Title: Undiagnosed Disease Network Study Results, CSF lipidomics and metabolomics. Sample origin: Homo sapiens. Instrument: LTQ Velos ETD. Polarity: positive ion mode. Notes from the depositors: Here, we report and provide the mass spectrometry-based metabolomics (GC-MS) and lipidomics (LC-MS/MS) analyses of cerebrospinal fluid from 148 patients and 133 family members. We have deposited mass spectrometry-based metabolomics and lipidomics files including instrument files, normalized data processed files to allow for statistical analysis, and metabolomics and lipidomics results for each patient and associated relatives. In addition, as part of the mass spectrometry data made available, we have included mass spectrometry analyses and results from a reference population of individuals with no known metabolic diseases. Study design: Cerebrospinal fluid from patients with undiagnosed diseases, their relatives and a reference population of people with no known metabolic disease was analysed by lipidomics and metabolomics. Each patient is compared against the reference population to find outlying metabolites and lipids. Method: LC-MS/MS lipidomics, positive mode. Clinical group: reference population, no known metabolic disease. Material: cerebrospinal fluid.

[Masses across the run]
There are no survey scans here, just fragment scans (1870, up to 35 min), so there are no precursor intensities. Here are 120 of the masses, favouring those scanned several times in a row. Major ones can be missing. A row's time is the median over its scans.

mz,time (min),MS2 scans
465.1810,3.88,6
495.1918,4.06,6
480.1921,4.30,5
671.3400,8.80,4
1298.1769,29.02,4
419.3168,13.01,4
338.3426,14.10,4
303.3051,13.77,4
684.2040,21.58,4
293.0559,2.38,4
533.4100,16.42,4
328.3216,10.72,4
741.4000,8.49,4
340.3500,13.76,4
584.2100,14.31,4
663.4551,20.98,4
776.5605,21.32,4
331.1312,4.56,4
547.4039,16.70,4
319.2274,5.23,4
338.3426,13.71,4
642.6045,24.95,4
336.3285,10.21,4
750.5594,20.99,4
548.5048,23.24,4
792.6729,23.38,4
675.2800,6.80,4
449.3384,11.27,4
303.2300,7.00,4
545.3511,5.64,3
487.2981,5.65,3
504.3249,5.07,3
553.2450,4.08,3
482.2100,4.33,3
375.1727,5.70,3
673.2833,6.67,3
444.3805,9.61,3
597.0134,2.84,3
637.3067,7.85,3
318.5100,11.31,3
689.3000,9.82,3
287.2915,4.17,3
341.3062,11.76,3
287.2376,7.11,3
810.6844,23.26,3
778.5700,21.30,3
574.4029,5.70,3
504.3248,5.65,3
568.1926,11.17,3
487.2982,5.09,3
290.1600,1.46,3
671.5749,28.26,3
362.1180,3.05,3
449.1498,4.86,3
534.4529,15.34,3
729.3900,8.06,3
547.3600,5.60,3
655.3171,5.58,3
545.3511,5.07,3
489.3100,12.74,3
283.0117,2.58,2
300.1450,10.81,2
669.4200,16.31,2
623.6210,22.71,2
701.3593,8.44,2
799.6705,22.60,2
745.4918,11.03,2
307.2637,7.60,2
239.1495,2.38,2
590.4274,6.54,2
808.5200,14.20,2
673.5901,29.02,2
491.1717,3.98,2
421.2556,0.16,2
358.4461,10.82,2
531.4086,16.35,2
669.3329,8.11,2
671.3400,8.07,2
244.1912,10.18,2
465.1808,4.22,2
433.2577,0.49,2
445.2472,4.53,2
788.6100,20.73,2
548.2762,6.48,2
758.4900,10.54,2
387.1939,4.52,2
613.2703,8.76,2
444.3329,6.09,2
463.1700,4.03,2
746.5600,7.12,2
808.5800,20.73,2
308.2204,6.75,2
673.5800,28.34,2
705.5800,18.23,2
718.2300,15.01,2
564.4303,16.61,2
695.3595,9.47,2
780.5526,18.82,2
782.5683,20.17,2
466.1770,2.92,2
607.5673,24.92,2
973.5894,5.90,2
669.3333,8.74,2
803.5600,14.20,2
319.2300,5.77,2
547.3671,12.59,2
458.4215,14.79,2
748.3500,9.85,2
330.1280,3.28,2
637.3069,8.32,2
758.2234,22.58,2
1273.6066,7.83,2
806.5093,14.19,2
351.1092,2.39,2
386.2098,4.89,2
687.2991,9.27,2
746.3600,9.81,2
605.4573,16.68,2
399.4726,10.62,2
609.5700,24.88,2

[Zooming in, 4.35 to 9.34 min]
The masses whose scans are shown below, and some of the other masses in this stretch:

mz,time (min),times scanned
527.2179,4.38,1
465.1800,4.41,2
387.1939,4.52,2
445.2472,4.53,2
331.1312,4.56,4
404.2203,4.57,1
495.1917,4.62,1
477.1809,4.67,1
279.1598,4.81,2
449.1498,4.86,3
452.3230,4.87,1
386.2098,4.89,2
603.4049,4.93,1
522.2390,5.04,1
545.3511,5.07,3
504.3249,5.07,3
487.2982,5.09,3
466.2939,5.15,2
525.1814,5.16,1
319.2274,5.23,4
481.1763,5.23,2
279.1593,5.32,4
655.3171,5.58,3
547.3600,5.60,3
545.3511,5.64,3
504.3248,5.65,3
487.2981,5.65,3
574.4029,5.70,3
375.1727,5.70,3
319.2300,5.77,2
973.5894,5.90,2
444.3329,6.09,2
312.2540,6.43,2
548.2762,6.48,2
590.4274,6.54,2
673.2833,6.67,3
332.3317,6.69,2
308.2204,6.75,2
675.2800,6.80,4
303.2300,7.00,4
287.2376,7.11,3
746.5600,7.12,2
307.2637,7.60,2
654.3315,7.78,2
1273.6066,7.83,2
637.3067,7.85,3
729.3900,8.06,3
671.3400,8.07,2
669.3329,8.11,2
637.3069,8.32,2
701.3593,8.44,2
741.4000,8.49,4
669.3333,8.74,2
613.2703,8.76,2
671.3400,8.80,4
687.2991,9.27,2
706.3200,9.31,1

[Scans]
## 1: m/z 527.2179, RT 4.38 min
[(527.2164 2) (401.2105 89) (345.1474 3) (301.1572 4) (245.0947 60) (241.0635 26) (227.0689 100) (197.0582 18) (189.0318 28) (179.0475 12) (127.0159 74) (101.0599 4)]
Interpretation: Likely formula C22H40O10P2 ([M+H]+, ion C22H41O10P2+).
Candidates for C22H40O10P2 [M+H]+, with the chance of each:
COP(=O)(OC)OCC(CO)(CO)COP(=O)(OC)Oc1ccc(C(C)(C)C)cc1C(C)(C)C (in silico) (0.14)
none of these (0.86)
Peak formulas, by exact mass:
527.2164 precursor
401.2105 C20H34O6P+
245.0947 C11H18O4P+
241.0635 C11H14O4P+
227.0689 C7H16O6P+
197.0582 C6H14O5P+
189.0318 C7H10O4P+
179.0475 C6H12O4P+
127.0159 C2H8O4P+
101.0599 C5H9O2+

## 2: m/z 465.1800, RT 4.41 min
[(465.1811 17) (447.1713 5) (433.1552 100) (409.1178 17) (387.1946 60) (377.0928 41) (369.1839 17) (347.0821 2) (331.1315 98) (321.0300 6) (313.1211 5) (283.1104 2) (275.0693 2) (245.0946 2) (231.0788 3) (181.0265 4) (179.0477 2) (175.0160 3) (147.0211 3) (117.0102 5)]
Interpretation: Precursor loses C4H8 to 409.1178. Formula candidates: C20H35O8P2+ 0.21. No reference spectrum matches.

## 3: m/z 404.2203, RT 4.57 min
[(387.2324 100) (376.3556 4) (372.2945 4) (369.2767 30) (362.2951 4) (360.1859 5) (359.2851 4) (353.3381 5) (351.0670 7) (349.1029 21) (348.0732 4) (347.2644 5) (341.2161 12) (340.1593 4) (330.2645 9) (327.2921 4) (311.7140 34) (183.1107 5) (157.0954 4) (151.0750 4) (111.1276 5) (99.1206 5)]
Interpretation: Best ion formula, uncertain: C22H26N7O+. A better scan would help confirm this. Some main peaks are unassigned, so the spectrum may be mixed.

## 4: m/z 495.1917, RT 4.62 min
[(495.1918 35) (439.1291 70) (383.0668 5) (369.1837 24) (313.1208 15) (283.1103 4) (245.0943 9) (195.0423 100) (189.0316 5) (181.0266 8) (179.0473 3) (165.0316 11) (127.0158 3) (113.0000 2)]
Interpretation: Precursor loses C4H8 to 439.1291. Formula candidates: C21H37O9P2+ 0.86. The first would be C21H36O9P2 as [M+H]+. If C21H37O9P2+: peaks explained: 439.1291 C17H29O9P2+, 383.0668 C13H21O9P2+, 369.1837 C19H30O5P+, 313.1208 C15H22O5P+, 283.1103 C14H20O4P+, 245.0943 C11H18O4P+, 195.0423 C6H12O5P+, 189.0316 C7H10O4P+, 181.0266 C5H10O5P+, 165.0316 C5H10O4P+. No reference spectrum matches.

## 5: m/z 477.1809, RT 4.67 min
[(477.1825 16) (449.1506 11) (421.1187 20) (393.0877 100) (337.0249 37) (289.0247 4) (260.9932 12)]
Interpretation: Precursor loses C2H4 to 449.1506, C4H8 to 421.1187. Formula candidates: C22H29N4O6S+ 0.39. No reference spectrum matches.

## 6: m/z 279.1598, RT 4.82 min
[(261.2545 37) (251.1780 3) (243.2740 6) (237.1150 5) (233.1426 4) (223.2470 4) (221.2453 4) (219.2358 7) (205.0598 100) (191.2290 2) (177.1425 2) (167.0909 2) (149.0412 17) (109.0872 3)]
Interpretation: Ion formula C16H23O4+; adduct and structure open. A better scan would help confirm this. Some main peaks are unassigned, so the spectrum may be mixed.

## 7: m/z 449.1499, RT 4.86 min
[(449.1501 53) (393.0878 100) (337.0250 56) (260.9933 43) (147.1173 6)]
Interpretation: Precursor loses C4H8 to 393.0878. Small ions: 147.1173 C11H15+. Formula: undetermined. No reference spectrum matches.

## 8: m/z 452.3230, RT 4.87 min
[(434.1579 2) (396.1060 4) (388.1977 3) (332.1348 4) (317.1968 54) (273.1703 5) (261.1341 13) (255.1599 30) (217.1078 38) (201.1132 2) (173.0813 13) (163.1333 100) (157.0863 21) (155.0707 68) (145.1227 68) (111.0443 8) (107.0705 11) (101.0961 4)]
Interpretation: Likely Bis[2-(2-butoxyethoxy)ethyl] hexandioate, CCCCOCCOCCOC(=O)CCCCC(=O)OCCOCCOCCCC (C22H42O8, [M+NH4]+).
Candidates for C22H42O8 [M+NH4]+, with the chance of each:
Bis[2-(2-butoxyethoxy)ethyl] hexandioate, CCCCOCCOCCOC(=O)CCCCC(=O)OCCOCCOCCCC (0.72)
bis[2-[2-(2-methylpropoxy)ethoxy]ethyl] hexanedioate, CC(C)COCCOCCOC(=O)CCCCC(=O)OCCOCCOCC(C)C (0.07)
bis[2-(2-butoxyethoxy)ethyl] 3-methylpentanedioate, CCCCOCCOCCOC(=O)CC(C)CC(=O)OCCOCCOCCCC (0.03)
none of these (0.18)
Peak formulas, by exact mass:
217.1078 C10H17O5+
173.0813 C8H13O4+
163.1333 C8H19O3+ (*OCCOCCOCCCC)
157.0863 C8H13O3+
155.0707 C8H11O3+
145.1227 C8H17O2+ (*CCOCCOCCCC)
111.0443 C6H7O2+
107.0705 C4H11O3+

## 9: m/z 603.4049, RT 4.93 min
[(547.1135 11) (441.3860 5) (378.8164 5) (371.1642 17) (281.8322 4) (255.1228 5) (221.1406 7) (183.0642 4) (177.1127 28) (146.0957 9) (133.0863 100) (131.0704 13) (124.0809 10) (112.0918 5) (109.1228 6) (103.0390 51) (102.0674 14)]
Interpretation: Small ions: 133.0863 C6H13O3+, 131.0704 C6H11O3+, 103.0390 C4H7O3+. Possible markers: 133.0863 (polyethylene glycol unit). Formula: undetermined. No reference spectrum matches.

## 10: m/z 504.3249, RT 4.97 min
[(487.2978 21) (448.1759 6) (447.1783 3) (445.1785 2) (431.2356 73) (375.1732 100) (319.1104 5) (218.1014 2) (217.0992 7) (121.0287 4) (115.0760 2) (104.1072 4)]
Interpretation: Best ion formula, uncertain: C29H47NO4P+.
Candidates for C29H43O4P [M+NH4]+, with the chance of each:
CC(C)(C)c1cc2c(c(C(C)(C)C)c1)OP(=O)(O)Oc1c(cc(C(C)(C)C)cc1C(C)(C)C)C2 (0.47)
none of these (0.53)
Peak formulas, by exact mass:
487.2978 C29H44O4P+
431.2356 C25H36O4P+
375.1732 C21H28O4P+
319.1104 C17H20O4P+
217.0992 C10H18O3P+

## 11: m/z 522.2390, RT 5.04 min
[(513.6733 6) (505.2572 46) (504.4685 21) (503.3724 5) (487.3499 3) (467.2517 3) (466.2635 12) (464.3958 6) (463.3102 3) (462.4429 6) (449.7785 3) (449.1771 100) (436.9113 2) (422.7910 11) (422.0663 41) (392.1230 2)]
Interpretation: Best ion formula, uncertain: C32H32N3O4+. A better scan would help confirm this.

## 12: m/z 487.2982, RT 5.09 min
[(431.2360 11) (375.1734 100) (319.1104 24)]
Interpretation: [M+H]+ of C29H43O4P; best candidate, uncertain: CC(C)(C)c1cc2c(c(C(C)(C)C)c1)OP(=O)(O)Oc1c(cc(C(C)(C)C)cc1C(C)(C)C)C2. Likely class: Organic phosphoric acids and derivatives.
Candidates for C29H43O4P [M+H]+, with the chance of each:
CC(C)(C)c1cc2c(c(C(C)(C)C)c1)OP(=O)(O)Oc1c(cc(C(C)(C)C)cc1C(C)(C)C)C2 (0.54)
CC(C)(C)c1ccc2c(C(C)(C)C)c1Cc1c(C(C)(C)C)ccc(c1C(C)(C)C)OP(=O)(O)O2 (0.04)
COP1(=O)Oc2c(cc(C(C)(C)C)cc2C(C)(C)C)-c2cc(C(C)(C)C)cc(C(C)(C)C)c2O1 (0.04)
CC(C)(C)c1cc2c(c(C(C)(C)C)c1)Cc1c(cc(C(C)(C)C)cc1C(C)(C)C)OP(=O)(O)O2 (0.04)
none of these (0.34)
Peak formulas, by exact mass:
431.2360 C25H36O4P+
375.1734 C21H28O4P+
319.1104 C17H20O4P+

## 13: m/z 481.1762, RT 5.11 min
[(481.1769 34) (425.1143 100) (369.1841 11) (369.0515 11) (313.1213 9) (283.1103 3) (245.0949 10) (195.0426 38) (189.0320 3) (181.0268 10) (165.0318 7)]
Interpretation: Precursor loses C4H8 to 425.1143. Formula candidates: C20H35O9P2+ 0.33; C25H31NaO6P+ 0.15. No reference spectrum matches.

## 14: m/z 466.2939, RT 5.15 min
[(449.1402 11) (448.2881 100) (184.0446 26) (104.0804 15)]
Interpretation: Best ion formula, uncertain: C22H45NO7P+. A better scan would help confirm this.

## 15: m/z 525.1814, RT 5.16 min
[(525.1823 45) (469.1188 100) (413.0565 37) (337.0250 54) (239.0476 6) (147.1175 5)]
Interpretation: Best ion formula, uncertain: C25H35O8P2+.
Candidates for C25H34O8P2 [M+H]+, with the chance of each:
CC(C)(C)c1ccc(OP2(=O)OCC3(COP(=O)(Oc4ccccc4)OC3)CO2)c(C(C)(C)C)c1 (in silico) (0.13)
none of these (0.87)
Peak formulas, by exact mass:
525.1823 precursor
469.1188 C21H27O8P2+
413.0565 C17H19O8P2+
337.0250 C11H15O8P2+
239.0476 C11H12O4P+
147.1175 C11H15+

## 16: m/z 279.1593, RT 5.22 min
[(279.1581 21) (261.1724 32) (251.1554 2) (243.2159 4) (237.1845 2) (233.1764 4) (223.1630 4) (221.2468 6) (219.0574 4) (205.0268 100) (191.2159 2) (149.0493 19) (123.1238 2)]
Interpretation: Ion formula C16H23O4+; adduct and structure open. A better scan would help confirm this. Some main peaks are unassigned, so the spectrum may be mixed.

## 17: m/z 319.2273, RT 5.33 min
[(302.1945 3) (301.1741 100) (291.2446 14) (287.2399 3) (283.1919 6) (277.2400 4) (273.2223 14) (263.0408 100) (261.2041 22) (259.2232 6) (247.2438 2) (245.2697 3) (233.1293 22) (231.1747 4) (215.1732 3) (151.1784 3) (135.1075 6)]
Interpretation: Best ion formula, uncertain: C20H31O3+. Some main peaks are unassigned, so the spectrum may be mixed.

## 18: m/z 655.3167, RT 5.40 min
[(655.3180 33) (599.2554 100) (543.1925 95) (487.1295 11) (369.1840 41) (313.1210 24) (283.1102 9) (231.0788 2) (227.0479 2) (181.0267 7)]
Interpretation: Precursor loses C4H8 to 599.2554. Formula candidates: C33H53O9P2+ 0.21. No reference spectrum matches.

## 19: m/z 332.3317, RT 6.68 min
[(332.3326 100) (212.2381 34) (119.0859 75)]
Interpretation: Likely dodecyl-[(4-ethylphenyl)methyl]-dimethylazanium, CCCCCCCCCCCC[N+](C)(C)Cc1ccc(CC)cc1 or a close isomer (C23H42N, [M]+). Likely class: Benzene and substituted derivatives.
Peak formulas, by exact mass:
332.3326 precursor
212.2381 C14H30N+
119.0859 C9H11+

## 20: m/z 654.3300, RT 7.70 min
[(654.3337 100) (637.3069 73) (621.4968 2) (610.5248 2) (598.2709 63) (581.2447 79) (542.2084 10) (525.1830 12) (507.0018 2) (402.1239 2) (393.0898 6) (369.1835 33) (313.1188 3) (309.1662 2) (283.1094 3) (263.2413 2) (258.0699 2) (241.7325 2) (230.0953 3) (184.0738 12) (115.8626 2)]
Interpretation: Formula: undetermined. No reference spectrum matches.

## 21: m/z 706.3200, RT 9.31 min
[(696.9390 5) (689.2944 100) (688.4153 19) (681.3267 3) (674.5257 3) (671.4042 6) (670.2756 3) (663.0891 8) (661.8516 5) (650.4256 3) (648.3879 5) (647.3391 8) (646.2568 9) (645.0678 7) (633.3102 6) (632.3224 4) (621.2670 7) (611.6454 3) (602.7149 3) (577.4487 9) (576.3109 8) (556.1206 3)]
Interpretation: Precursor loses NH3 to 689.2944. Formula candidates: C40H46F2NO8+ 0.95. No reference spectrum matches.

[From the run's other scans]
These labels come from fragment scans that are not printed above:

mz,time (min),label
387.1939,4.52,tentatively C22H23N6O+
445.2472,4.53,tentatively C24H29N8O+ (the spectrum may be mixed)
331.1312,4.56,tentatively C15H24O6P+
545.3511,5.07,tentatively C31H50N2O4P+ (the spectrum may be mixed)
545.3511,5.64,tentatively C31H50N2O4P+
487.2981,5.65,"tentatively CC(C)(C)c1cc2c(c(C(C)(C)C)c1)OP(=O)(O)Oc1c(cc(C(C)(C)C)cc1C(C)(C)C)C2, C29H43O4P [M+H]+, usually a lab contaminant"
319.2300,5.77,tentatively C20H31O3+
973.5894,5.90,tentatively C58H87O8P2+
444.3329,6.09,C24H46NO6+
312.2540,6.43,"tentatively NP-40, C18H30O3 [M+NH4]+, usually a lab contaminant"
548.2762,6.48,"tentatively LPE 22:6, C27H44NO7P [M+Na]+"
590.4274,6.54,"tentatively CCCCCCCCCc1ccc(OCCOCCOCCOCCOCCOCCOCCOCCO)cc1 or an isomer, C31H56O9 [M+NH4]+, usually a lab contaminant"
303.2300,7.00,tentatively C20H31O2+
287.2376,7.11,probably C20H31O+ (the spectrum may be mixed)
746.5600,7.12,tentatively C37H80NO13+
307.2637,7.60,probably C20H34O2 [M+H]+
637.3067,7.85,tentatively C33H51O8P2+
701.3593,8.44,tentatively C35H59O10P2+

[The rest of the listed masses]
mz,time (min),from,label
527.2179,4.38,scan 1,probably C22H40O10P2 [M+H]+
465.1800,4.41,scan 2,not assigned
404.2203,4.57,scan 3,tentatively C22H26N7O+ (the spectrum may be mixed)
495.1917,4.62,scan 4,not assigned
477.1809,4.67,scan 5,not assigned
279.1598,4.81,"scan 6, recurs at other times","probably C16H23O4+ (the spectrum may be mixed) (perhaps background, or a peak's tail)"
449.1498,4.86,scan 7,not assigned
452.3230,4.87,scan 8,"likely Bis[2-(2-butoxyethoxy)ethyl] hexandioate, C22H42O8 [M+NH4]+, usually a lab contaminant"
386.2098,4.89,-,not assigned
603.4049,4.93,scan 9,not assigned
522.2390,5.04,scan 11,tentatively C32H32N3O4+
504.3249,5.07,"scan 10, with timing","probably [M+NH4]+ of the molecule that gives 487.2982 (C29H43O4P), usually a lab contaminant"
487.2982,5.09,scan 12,"tentatively CC(C)(C)c1cc2c(c(C(C)(C)C)c1)OP(=O)(O)Oc1c(cc(C(C)(C)C)cc1C(C)(C)C)C2, C29H43O4P [M+H]+, usually a lab contaminant"
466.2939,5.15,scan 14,tentatively C22H45NO7P+
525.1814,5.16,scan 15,tentatively C25H35O8P2+
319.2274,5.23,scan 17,tentatively C20H31O3+ (the spectrum may be mixed)
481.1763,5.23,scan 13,not assigned
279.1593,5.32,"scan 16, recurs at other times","probably C16H23O4+ (the spectrum may be mixed) (perhaps background, or a peak's tail)"
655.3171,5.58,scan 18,not assigned
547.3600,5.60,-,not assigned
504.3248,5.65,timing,"probably [M+NH4]+ of the molecule that gives 487.2981 (C29H43O4P), usually a lab contaminant"
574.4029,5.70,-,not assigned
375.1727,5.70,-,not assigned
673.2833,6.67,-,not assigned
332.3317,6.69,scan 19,"likely dodecyl-[(4-ethylphenyl)methyl]-dimethylazanium or an isomer, C23H42N [M]+, usually a lab contaminant"
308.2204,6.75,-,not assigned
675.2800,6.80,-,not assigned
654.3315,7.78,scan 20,not assigned
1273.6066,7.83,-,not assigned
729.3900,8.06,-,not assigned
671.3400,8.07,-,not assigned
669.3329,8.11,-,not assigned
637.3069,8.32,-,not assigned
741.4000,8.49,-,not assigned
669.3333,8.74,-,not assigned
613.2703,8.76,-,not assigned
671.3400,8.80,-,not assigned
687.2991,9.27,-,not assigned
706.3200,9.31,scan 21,not assigned

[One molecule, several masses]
- At 5.09 min, 2 masses probably come from one molecule, tentatively CC(C)(C)c1cc2c(c(C(C)(C)C)c1)OP(=O)(O)Oc1c(cc(C(C)(C)C)cc1C(C)(C)C)C2 (C29H43O4P), usually a lab contaminant: 487.2982 [M+H]+ and 504.3249 [M+NH4]+.
- At 5.65 min, 2 masses probably come from one molecule, tentatively CC(C)(C)c1cc2c(c(C(C)(C)C)c1)OP(=O)(O)Oc1c(cc(C(C)(C)C)cc1C(C)(C)C)C2 (C29H43O4P), usually a lab contaminant: 487.2981 [M+H]+ and 504.3248 [M+NH4]+.